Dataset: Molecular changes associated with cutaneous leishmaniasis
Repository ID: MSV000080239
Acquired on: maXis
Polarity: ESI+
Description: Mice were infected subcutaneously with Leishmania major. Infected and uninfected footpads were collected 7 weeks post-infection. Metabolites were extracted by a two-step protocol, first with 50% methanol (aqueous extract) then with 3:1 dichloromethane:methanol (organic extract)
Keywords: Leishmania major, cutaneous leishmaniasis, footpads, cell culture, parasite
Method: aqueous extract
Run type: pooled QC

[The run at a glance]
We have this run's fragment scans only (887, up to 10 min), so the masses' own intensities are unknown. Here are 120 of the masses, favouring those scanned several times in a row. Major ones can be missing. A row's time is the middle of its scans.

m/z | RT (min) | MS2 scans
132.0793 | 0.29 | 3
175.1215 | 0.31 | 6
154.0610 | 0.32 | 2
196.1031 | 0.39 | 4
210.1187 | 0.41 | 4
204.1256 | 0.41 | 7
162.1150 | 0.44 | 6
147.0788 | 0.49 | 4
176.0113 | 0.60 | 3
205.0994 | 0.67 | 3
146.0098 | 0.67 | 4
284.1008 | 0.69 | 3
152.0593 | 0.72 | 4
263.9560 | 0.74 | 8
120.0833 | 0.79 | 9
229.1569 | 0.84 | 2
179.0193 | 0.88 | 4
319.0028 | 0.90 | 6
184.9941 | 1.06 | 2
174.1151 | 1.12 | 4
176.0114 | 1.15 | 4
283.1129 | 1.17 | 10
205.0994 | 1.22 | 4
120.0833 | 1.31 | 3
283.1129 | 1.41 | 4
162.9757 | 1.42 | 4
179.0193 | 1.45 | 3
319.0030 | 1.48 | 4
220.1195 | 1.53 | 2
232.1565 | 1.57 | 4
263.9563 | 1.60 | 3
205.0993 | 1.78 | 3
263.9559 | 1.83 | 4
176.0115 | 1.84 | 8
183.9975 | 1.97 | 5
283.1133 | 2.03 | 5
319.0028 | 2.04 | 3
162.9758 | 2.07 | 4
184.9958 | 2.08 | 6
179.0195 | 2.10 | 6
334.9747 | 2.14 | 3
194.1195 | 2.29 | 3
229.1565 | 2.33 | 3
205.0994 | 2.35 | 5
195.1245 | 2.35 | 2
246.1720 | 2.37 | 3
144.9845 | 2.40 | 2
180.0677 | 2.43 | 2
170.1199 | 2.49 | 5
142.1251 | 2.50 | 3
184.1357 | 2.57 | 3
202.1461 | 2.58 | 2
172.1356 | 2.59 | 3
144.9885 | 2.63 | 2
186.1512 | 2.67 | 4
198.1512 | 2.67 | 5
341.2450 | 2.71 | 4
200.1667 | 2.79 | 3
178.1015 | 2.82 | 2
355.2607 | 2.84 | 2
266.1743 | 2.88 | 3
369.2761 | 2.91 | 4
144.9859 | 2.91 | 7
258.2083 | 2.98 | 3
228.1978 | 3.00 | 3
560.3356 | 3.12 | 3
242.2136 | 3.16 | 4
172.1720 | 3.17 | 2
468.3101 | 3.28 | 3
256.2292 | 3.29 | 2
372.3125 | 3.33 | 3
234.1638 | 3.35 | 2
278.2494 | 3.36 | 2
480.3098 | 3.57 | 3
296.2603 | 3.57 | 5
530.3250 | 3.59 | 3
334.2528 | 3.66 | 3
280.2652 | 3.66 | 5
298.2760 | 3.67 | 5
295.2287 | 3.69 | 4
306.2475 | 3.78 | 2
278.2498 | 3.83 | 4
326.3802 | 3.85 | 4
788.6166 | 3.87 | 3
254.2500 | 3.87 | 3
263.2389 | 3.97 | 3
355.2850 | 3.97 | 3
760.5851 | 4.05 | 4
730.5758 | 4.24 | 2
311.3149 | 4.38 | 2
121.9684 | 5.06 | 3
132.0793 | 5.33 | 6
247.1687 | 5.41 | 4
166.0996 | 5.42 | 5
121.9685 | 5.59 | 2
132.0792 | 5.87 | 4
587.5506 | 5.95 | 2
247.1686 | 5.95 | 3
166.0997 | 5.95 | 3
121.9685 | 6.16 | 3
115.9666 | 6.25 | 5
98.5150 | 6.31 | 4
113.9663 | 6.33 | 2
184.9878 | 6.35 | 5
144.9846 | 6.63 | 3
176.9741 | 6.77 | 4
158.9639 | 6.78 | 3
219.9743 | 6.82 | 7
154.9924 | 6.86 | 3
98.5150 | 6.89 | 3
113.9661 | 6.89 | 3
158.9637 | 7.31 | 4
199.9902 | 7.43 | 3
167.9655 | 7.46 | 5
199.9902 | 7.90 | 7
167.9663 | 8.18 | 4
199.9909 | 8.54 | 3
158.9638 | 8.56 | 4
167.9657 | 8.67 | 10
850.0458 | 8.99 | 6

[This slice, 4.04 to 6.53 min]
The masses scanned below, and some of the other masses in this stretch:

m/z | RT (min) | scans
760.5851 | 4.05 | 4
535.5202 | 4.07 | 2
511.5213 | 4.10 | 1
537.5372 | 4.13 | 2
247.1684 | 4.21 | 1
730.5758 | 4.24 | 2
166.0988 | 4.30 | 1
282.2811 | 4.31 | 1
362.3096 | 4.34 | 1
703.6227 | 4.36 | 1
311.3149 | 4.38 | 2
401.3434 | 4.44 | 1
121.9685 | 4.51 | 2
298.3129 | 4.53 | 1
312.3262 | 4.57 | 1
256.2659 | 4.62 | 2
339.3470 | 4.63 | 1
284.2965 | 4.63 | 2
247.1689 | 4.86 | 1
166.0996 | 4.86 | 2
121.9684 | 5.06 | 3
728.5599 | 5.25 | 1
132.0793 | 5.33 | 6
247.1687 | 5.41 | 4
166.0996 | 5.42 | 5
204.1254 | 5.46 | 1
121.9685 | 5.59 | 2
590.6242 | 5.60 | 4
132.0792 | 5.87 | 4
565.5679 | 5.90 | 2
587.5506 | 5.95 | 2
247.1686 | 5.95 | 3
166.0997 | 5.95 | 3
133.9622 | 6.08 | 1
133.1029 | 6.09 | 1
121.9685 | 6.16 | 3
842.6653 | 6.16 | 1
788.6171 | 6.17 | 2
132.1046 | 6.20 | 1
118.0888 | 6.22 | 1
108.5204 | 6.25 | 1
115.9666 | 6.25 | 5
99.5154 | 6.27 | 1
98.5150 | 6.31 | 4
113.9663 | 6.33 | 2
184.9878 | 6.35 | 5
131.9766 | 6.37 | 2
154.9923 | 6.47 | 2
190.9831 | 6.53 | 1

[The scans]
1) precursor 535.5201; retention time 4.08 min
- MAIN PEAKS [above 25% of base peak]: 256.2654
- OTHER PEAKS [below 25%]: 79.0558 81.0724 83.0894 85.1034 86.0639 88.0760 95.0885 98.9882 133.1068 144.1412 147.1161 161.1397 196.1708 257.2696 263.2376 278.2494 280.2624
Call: Ranked ion formulas (unconfirmed): C34H67N2O2+, score 0.24.

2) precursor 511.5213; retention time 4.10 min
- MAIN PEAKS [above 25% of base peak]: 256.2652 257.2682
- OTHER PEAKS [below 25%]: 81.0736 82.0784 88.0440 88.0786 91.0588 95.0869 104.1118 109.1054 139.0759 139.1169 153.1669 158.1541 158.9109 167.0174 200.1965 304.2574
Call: The ion at 256.2652 would be the monomer if this is a proton-bound dimer. Ranked ion formulas (unconfirmed): C32H67N2O2+, score 0.13.

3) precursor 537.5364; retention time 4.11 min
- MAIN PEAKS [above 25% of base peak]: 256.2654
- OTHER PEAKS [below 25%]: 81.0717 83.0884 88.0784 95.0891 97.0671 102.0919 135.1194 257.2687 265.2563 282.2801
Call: Ranked ion formulas (unconfirmed): C34H69N2O2+, score 0.30.

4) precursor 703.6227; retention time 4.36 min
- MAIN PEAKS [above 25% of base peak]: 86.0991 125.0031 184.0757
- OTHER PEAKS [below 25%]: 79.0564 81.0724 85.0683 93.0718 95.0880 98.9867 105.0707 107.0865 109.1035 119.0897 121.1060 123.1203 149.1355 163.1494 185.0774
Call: Not annotated.

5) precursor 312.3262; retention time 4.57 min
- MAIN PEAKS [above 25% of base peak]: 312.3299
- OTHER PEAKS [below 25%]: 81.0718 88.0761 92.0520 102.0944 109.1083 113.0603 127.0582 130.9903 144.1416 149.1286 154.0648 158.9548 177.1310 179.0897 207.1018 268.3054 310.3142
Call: No confident match or formula.

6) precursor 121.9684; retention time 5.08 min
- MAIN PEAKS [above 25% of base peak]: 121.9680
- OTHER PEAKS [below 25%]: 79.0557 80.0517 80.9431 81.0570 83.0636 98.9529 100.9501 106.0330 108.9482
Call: Reads as inorganic or metal-containing ion.

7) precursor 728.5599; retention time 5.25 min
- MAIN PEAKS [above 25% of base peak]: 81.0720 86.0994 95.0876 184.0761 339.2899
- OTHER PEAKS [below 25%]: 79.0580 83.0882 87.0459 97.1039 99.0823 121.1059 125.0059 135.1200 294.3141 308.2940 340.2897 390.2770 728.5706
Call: Best ion formula, uncertain: C41H79NO7P+. Likely class: Glycerophospholipids.
Peak formulas, by exact mass: m/z 339.2899 C21H39O3+ | m/z 308.2940 C20H38NO+ | m/z 294.3141 C20H40N+ | m/z 184.0761 C12H10NO+ | m/z 99.0823 C6H11O+ | m/z 87.0459 C4H7O2+

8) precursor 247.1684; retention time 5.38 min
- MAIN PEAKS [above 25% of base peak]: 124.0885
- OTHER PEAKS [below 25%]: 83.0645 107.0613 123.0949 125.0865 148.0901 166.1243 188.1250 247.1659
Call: The ion at 124.0885 would be the monomer if this is a proton-bound dimer. Ranked ion formulas (unconfirmed): C16H23O2+, score 0.58.

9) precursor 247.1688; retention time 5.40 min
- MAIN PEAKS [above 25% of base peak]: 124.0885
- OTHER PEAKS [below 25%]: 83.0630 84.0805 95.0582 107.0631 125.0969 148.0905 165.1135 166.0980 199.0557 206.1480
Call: The ion at 124.0885 would be the monomer if this is a proton-bound dimer. Ranked ion formulas (unconfirmed): C16H23O2+, score 0.32; C11H24ClN4+, score 0.10.

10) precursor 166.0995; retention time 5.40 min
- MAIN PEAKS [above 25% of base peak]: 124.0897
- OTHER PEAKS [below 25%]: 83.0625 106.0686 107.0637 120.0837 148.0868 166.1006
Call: Ion C8H12N3O+, likely [M+H]+ of C8H11N3O; structure open.

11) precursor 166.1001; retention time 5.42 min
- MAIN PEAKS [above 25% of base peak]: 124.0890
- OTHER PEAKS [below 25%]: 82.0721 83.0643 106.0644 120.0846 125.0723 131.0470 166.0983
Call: Ion C8H12N3O+, likely [M+H]+ of C8H11N3O; structure open.

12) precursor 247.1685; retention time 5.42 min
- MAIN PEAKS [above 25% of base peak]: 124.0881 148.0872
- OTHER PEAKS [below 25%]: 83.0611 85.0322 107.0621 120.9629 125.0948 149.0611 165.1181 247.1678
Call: Best ion formula, uncertain: C12H19N6+.
Peak formulas, by exact mass: m/z 247.1678 precursor | m/z 148.0872 C8H10N3+ loss of C4H9N3 | m/z 124.0881 C6H10N3+ loss of C6H9N3 | m/z 107.0621 C6H7N2+ loss of C6H12N4 | m/z 83.0611 C4H7N2+ loss of C8H12N4

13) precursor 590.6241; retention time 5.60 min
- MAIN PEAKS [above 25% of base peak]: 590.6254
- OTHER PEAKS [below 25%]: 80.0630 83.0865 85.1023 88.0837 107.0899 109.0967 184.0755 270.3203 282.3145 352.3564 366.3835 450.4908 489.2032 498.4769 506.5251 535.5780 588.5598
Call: Best ion formula, uncertain: C40H80NO+.

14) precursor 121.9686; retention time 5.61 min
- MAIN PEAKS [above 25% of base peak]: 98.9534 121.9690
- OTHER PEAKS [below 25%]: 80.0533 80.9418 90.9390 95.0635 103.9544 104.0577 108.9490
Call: Reads as inorganic or metal-containing ion.

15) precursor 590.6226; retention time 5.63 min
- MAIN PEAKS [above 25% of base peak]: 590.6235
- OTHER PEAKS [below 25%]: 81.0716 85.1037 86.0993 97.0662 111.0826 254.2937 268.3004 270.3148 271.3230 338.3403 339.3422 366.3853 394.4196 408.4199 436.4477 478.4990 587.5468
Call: Best ion formula, uncertain: C40H80NO+.
Peak formulas, by exact mass: m/z 590.6235 precursor | m/z 478.4990 C32H64NO+ loss of C8H16 | m/z 436.4477 C29H58NO+ loss of C11H22 | m/z 408.4199 C27H54NO+ loss of C13H26 | m/z 338.3403 C22H44NO+ | m/z 270.3148 C18H40N+ | m/z 268.3004 C18H38N+ | m/z 97.0662 C6H9O+ | m/z 81.0716 C6H9+
Possible structures for C40H79NO [M+H]+ (probability): 0.39 N-octadecyldocos-13-enamide, CCCCCCCCC=CCCCCCCCCCCCC(=O)NCCCCCCCCCCCCCCCCCC | 0.61 something else

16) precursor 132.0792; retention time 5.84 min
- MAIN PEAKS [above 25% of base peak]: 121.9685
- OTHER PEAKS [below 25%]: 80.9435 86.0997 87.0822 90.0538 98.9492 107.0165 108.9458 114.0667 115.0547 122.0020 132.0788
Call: No annotation.

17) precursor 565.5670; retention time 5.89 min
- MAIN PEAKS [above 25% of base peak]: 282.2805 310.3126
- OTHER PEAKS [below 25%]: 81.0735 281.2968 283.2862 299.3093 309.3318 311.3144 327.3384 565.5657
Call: Likely N-[2-(hexadecanoylamino)ethyl]octadecanamide, CCCCCCCCCCCCCCCCCC(=O)NCCNC(=O)CCCCCCCCCCCCCCC or a close isomer (C36H72N2O2, [M+H]+).
Peak formulas, by exact mass: m/z 565.5657 precursor | m/z 327.3384 C20H43N2O+ | m/z 310.3126 C20H40NO+ | m/z 299.3093 C18H39N2O+ | m/z 282.2805 C18H36NO+ | m/z 281.2968 C18H37N2+

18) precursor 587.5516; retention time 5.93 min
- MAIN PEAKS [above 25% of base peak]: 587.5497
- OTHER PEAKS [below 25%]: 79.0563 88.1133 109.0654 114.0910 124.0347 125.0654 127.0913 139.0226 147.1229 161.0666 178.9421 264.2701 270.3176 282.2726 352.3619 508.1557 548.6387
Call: Appears at about the same time as scan 17, and together they fit one molecule, C36H72N2O2, as [M+H]+ there and [M+Na]+ here. So this ion is probably C36H72N2NaO2+.

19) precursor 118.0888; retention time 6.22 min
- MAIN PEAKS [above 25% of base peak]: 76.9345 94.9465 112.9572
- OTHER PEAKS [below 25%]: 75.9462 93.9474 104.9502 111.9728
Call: Best ion formula, uncertain: C5H12NO2+. Some main peaks are unassigned, so the spectrum may be mixed.

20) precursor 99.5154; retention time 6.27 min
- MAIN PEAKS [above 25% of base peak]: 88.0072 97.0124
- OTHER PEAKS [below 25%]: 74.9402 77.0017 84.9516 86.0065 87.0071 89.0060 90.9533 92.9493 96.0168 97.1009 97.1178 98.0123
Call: No annotation.

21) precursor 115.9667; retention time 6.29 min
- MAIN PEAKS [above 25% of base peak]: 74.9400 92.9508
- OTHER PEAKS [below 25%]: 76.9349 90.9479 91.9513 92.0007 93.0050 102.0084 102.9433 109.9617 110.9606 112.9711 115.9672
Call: Reads as inorganic or metal-containing ion.

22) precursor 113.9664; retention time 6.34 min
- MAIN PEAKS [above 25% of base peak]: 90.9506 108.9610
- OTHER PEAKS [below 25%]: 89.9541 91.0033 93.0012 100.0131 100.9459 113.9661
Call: Probably not a sample metabolite as such: iron adduct ion, FeC2H4NO+.

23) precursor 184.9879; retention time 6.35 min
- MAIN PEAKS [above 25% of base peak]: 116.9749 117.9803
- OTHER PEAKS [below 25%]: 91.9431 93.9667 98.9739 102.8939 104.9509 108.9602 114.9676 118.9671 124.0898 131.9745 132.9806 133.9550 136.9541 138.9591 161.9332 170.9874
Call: Reads as inorganic or metal-containing ion. This scan alone may not settle the call.

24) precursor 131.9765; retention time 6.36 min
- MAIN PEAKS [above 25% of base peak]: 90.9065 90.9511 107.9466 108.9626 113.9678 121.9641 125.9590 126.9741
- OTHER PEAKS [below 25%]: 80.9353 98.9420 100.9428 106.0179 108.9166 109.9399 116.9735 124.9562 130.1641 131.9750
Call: Reads as inorganic or metal-containing ion. This scan alone may not settle the call.

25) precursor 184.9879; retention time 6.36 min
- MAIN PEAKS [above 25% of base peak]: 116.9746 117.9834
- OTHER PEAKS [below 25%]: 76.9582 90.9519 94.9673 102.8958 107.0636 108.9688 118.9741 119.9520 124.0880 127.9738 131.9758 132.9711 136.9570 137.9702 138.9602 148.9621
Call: Reads as inorganic or metal-containing ion. This scan alone may not settle the call.

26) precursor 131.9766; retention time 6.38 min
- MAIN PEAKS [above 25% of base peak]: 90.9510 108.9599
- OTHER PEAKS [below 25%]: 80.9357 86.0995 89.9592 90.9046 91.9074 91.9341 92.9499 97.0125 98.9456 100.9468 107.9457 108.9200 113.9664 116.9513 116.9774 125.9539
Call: Reads as inorganic or metal-containing ion.

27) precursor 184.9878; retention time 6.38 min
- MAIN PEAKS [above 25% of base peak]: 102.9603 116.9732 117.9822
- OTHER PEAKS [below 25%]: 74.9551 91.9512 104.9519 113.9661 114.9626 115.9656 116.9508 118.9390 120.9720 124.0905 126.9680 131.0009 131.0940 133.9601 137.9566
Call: Reads as inorganic or metal-containing ion. This scan alone may not settle the call.

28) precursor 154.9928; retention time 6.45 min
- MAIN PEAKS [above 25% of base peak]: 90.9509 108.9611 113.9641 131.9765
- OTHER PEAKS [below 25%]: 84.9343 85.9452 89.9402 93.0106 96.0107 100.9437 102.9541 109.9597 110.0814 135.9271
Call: Reads as inorganic or metal-containing ion.

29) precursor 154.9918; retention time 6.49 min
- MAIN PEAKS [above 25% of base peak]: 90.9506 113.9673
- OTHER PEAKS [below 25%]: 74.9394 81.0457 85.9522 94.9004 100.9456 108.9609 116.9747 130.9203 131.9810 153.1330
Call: Reads as inorganic or metal-containing ion.

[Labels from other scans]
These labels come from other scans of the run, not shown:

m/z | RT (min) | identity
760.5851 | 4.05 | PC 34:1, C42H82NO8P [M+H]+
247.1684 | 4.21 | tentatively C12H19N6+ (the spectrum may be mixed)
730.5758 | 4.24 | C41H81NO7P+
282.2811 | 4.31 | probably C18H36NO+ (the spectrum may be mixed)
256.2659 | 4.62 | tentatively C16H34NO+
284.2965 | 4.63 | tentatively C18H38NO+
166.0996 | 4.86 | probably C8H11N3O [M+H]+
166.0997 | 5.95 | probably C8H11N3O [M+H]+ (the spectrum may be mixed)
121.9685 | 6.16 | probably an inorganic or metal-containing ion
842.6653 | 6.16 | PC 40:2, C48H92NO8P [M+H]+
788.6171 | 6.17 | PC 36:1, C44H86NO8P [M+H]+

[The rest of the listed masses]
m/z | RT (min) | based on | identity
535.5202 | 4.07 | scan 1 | not assigned
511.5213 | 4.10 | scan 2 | not assigned
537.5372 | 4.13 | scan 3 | not assigned
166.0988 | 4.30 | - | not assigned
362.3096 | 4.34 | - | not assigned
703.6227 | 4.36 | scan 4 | not assigned
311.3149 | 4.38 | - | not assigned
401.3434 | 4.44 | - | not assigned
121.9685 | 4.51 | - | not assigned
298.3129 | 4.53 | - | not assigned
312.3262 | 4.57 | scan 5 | not assigned
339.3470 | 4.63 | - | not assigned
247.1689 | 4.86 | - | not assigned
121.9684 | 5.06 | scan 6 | probably an inorganic or metal-containing ion
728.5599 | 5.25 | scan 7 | tentatively C41H79NO7P+
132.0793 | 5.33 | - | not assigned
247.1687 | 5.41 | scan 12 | tentatively C12H19N6+
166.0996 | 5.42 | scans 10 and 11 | probably C8H11N3O [M+H]+
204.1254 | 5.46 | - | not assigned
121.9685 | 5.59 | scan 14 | probably an inorganic or metal-containing ion
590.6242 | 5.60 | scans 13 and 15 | tentatively C40H80NO+
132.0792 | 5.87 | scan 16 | not assigned
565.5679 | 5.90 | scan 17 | likely N-[2-(hexadecanoylamino)ethyl]octadecanamide or an isomer, C36H72N2O2 [M+H]+, usually a lab contaminant
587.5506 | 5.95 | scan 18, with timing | probably [M+Na]+ of the molecule that gives 565.5679 (likely N-[2-(hexadecanoylamino)ethyl]octadecanamide or an isomer), usually a lab contaminant
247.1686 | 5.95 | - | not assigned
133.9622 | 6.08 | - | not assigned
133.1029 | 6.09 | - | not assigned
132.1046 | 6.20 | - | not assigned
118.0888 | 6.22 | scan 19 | tentatively C5H12NO2+ (the spectrum may be mixed)
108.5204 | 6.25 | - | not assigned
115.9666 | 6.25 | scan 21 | probably an inorganic or metal-containing ion
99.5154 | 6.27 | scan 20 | not assigned
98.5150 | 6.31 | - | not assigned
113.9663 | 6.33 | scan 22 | probably an iron adduct ion
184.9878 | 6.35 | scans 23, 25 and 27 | probably an inorganic or metal-containing ion
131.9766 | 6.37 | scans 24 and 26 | probably an inorganic or metal-containing ion
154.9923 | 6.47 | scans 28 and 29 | probably an inorganic or metal-containing ion
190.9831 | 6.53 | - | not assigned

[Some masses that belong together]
- At 5.90 min, 2 masses probably come from one molecule, likely N-[2-(hexadecanoylamino)ethyl]octadecanamide or an isomer (C36H72N2O2), usually a lab contaminant: 565.5679 [M+H]+ and 587.5506 [M+Na]+.